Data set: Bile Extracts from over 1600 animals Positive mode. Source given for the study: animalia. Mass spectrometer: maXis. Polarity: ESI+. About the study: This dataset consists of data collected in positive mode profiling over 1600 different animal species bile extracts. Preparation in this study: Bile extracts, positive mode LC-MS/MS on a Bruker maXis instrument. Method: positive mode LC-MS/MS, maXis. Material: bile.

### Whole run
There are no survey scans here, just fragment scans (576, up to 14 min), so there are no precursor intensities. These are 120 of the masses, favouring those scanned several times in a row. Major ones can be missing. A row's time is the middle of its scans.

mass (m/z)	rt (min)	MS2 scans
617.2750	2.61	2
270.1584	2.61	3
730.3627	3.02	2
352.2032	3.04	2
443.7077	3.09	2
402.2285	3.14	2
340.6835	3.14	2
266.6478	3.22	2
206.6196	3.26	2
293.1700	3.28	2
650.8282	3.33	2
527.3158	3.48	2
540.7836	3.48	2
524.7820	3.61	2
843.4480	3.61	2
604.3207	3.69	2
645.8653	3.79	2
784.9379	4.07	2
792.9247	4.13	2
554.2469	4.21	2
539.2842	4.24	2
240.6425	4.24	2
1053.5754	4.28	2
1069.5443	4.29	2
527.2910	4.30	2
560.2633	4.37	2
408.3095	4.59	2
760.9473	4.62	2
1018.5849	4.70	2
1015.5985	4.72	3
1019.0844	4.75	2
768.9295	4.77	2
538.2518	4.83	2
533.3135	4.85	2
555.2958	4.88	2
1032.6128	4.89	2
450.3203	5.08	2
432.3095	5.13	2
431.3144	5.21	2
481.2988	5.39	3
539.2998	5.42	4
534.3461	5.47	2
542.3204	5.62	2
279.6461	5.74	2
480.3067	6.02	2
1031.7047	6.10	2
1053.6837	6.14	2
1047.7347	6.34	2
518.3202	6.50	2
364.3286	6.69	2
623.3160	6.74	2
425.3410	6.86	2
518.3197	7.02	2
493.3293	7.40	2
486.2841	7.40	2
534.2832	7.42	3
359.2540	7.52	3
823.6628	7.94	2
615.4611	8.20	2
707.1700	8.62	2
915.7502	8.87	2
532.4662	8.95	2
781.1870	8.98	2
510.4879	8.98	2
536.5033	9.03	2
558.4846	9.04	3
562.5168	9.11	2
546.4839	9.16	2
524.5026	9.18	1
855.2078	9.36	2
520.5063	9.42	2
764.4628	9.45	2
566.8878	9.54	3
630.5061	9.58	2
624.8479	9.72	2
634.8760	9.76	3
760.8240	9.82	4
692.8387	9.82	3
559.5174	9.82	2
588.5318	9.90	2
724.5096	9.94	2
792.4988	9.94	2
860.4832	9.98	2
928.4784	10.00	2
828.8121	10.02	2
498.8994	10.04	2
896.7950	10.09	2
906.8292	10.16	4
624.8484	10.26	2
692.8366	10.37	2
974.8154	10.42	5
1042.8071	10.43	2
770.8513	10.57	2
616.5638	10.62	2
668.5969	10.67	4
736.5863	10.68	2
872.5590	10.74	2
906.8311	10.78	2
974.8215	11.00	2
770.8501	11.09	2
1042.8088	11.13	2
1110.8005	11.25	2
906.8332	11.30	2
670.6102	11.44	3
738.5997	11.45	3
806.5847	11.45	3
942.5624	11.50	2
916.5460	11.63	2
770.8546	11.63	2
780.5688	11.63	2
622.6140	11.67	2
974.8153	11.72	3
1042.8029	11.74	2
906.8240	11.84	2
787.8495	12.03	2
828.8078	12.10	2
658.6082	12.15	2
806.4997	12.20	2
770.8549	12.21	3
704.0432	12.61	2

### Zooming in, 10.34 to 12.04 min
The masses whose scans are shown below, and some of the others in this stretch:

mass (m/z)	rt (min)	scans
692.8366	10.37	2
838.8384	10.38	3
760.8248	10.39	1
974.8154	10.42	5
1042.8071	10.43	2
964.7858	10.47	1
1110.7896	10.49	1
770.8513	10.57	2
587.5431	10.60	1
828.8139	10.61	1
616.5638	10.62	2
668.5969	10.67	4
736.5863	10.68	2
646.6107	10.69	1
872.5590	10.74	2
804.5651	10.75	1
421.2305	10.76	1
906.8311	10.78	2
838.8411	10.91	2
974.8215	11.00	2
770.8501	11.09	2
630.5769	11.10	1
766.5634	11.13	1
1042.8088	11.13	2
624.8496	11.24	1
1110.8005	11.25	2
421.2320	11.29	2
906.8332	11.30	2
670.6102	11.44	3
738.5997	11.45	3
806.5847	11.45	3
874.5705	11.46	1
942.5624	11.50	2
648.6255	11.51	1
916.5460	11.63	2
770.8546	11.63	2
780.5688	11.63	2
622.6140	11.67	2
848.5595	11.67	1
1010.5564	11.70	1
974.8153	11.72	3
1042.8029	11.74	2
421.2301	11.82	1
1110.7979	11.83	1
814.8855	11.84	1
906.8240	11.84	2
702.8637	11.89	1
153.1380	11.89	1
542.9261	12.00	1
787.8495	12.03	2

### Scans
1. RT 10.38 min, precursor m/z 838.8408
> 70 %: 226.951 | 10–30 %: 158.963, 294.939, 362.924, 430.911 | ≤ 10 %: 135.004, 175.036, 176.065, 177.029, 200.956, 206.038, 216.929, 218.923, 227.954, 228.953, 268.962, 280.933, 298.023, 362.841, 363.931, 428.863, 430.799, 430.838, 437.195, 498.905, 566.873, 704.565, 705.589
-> Likely salt cluster ion. Estimated probability 0.89.

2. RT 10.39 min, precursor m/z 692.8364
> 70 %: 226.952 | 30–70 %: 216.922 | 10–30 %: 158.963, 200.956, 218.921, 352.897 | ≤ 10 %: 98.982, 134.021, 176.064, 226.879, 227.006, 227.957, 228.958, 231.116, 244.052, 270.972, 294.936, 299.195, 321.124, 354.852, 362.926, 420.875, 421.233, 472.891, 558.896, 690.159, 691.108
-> Likely inorganic or metal-containing ion. Estimated probability 0.80.

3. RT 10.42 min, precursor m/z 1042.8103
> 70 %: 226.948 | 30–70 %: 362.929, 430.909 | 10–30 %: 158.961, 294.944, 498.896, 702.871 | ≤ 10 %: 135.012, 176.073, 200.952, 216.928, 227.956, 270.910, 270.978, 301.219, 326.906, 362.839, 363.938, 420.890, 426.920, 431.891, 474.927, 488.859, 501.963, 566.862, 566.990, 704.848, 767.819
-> Reads as salt cluster ion (C15H11O26F6Na14+). Estimated probability 0.94.

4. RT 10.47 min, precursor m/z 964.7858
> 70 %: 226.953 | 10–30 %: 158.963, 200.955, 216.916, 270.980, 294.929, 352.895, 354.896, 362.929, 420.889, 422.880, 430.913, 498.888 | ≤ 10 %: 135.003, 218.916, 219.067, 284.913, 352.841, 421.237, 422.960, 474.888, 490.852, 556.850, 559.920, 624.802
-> Reads as salt cluster ion (C13H13O26ClNa15+). This scan alone may not settle the call. Estimated probability 0.66.

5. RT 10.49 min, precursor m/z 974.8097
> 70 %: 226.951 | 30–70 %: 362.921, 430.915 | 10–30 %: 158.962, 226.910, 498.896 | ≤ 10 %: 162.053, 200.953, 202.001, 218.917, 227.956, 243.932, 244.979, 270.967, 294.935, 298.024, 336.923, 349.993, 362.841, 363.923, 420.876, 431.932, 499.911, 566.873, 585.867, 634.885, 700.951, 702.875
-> Tentative composition C63H108NO6+. This scan alone may not settle the call. Much of the strong signal is not assigned to this ion.

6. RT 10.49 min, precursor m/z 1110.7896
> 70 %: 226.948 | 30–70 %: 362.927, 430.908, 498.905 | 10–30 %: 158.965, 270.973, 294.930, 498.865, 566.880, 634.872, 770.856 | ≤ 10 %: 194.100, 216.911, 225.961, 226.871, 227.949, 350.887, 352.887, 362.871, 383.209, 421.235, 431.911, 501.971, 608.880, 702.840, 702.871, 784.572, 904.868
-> Likely salt cluster ion. Estimated probability 0.65.

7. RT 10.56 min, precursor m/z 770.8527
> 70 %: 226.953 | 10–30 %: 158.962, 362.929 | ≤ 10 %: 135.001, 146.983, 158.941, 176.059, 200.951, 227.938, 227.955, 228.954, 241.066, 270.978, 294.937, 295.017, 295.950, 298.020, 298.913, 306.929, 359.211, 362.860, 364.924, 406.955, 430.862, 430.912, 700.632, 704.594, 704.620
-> Likely salt cluster ion. Estimated probability 0.90.

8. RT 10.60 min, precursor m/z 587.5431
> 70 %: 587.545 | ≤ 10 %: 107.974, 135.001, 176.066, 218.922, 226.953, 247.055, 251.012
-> Likely inorganic or metal-containing ion. This scan alone may not settle the call. Estimated probability 0.78.

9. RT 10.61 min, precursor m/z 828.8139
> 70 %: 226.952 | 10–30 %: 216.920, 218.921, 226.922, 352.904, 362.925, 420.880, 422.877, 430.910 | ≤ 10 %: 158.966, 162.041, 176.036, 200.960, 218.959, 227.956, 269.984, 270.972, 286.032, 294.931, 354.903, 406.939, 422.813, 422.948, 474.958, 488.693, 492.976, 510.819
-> Reads as salt cluster ion (C11H11O22ClNa13+). Estimated probability 0.58.

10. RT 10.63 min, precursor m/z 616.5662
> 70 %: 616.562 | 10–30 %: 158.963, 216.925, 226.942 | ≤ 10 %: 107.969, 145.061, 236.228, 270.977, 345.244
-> Tentative composition C40H74NO3+. This scan alone may not settle the call.

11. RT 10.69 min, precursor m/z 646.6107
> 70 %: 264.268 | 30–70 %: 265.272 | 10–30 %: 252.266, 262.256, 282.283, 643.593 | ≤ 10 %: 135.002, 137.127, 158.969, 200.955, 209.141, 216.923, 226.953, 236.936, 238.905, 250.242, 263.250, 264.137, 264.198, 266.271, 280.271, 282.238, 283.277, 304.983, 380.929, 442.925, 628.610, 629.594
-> Fragments are those of a ceramide. Mass fits Cer 18:1;O2/24:2, C42H79NO3, as [M+H]+.
Peak formulas, by exact mass:
  264.268 = C18H34N+
  262.256 = C18H32N+
  252.266 = C17H34N+

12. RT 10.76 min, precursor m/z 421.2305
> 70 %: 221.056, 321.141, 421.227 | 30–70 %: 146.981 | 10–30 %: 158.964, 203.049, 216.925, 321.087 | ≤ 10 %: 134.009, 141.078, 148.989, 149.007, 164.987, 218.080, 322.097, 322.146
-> C18H39NaO7P+; most likely C18H39O7P as [M+Na]+. No structure assigned.

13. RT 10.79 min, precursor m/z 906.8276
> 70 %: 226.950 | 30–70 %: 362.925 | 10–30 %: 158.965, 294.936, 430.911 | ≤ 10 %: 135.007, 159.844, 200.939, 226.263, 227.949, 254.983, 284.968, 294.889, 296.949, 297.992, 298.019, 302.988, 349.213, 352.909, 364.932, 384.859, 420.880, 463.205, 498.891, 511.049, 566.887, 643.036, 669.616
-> Likely salt cluster ion. Estimated probability 0.90.

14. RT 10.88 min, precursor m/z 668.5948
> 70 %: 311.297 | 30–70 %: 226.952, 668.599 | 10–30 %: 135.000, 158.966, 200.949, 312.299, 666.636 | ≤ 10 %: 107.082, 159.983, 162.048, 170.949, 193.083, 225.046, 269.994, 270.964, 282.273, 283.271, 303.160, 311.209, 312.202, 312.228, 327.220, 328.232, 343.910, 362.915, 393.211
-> Comes out with scan 11, and the two masses fit one molecule, C42H79NO3, as [M+H]+ there and [M+Na]+ here. Going by this scan only: Likely inorganic or metal-containing ion. Estimated probability 0.80.

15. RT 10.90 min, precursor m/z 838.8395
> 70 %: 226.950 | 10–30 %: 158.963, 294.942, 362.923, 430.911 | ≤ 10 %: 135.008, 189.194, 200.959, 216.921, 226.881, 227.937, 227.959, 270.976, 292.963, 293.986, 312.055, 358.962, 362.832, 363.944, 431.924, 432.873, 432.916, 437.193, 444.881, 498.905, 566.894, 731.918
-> Likely salt cluster ion. Estimated probability 0.89.

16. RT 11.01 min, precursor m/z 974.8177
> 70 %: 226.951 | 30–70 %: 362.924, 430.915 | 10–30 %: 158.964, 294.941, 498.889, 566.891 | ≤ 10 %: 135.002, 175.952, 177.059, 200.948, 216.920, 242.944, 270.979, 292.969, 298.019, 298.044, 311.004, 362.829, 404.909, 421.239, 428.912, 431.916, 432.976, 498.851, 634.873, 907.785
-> Likely salt cluster ion. Estimated probability 0.65.

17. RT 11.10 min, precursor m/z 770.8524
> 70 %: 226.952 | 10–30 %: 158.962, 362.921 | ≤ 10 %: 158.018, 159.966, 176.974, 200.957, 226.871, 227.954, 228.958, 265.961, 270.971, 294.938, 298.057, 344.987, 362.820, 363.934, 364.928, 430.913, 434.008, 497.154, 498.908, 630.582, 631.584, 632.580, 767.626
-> Likely salt cluster ion. This scan alone may not settle the call. Estimated probability 0.86.

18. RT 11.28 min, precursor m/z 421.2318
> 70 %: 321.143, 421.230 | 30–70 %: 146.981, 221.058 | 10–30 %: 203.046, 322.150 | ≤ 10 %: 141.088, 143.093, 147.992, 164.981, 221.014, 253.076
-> C18H39NaO7P+; most likely C18H39O7P as [M+Na]+. No structure assigned. Estimated probability 0.98.
Peak formulas, by exact mass:
  421.230 = precursor
  321.143 = C12H27NaO6P+
  146.981 = C2H5NaO4P+
  141.088 = C6H14NaO2+
Possible structures for C18H39O7P [M+Na]+ (probability):
  Tri(butoxyethyl)phosphate, CCCCOCCOP(=O)(OCCOCCCC)OCCOCCCC, p=0.17
  other, p=0.83

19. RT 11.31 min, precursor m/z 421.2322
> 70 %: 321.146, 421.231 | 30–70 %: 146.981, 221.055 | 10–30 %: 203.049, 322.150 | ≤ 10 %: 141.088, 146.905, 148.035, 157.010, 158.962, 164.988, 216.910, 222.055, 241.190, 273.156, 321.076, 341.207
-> C18H39NaO7P+; most likely C18H39O7P as [M+Na]+. No structure assigned. Estimated probability 0.96.
Peak formulas, by exact mass:
  421.231 = precursor
  341.207 = C15H34O6P+ (C3H5NaO lost)
  321.146 = C12H27NaO6P+
  273.156 = C12H27NaO3P+
  146.981 = C2H5NaO4P+
  141.088 = C6H14NaO2+
Possible structures for C18H39O7P [M+Na]+ (probability):
  Tri(butoxyethyl)phosphate, CCCCOCCOP(=O)(OCCOCCCC)OCCOCCCC, p=0.17
  other, p=0.83

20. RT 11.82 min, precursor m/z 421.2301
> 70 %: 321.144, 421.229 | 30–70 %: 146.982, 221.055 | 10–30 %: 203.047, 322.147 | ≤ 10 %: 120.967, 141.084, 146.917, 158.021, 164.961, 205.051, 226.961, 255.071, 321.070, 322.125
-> C18H39NaO7P+; most likely C18H39O7P as [M+Na]+. No structure assigned. Estimated probability 0.97.
Peak formulas, by exact mass:
  421.229 = precursor
  321.144 = C12H27NaO6P+
  146.982 = C2H5NaO4P+
  120.967 = C2H2O4P+
Possible structures for C18H39O7P [M+Na]+ (probability):
  Tri(butoxyethyl)phosphate, CCCCOCCOP(=O)(OCCOCCCC)OCCOCCCC, p=0.17
  other, p=0.83

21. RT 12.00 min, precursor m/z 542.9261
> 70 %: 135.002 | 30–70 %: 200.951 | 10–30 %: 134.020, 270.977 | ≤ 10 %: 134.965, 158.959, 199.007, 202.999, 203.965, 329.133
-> Likely inorganic or metal-containing ion. This scan alone may not settle the call. Estimated probability 0.72.

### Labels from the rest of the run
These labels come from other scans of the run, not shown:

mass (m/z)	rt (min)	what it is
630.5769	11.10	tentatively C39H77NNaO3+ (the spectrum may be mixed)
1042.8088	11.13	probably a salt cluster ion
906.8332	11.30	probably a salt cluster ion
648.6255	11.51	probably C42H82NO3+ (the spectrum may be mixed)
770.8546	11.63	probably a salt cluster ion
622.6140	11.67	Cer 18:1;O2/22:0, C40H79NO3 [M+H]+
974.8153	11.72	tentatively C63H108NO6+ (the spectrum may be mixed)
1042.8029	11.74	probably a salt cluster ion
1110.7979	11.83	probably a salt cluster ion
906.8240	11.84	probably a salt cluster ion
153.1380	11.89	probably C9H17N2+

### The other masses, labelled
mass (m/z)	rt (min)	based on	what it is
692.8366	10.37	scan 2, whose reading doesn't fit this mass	unlabelled
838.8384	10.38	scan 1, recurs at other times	probably a salt cluster ion (perhaps background, or a peak's tail)
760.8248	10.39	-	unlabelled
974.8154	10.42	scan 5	tentatively C63H108NO6+ (the spectrum may be mixed)
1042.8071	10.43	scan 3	probably a salt cluster ion
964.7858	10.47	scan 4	probably a salt cluster ion
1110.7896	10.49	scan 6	probably a salt cluster ion
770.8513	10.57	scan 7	probably a salt cluster ion
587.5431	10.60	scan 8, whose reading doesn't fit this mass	unlabelled
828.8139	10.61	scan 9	probably a salt cluster ion
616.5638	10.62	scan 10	tentatively C40H74NO3+
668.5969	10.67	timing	probably [M+Na]+ of the molecule that gives 646.6107 (Cer 18:1;O2/24:2)
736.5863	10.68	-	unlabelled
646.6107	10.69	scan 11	Cer 18:1;O2/24:2, C42H79NO3 [M+H]+
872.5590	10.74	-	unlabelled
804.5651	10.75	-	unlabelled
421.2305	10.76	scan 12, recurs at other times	probably C18H39O7P [M+Na]+ (perhaps background, or a peak's tail)
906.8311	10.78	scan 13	probably a salt cluster ion
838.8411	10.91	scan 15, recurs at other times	probably a salt cluster ion (perhaps background, or a peak's tail)
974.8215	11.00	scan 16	probably a salt cluster ion
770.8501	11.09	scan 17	probably a salt cluster ion
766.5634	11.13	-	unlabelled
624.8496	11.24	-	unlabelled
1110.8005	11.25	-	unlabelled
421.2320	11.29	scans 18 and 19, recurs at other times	probably C18H39O7P [M+Na]+ (perhaps background, or a peak's tail)
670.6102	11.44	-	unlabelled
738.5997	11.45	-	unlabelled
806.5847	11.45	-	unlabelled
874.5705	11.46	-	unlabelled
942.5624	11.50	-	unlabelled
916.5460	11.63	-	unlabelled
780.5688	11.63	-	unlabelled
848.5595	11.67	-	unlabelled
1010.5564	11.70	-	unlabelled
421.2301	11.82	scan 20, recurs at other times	probably C18H39O7P [M+Na]+ (perhaps background, or a peak's tail)
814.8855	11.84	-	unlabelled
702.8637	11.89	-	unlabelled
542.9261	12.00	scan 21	probably an inorganic or metal-containing ion
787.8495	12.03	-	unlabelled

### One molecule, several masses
- At 10.69 min, 2 masses probably come from one molecule, Cer 18:1;O2/24:2 (C42H79NO3): 646.6107 [M+H]+ and 668.5969 [M+Na]+.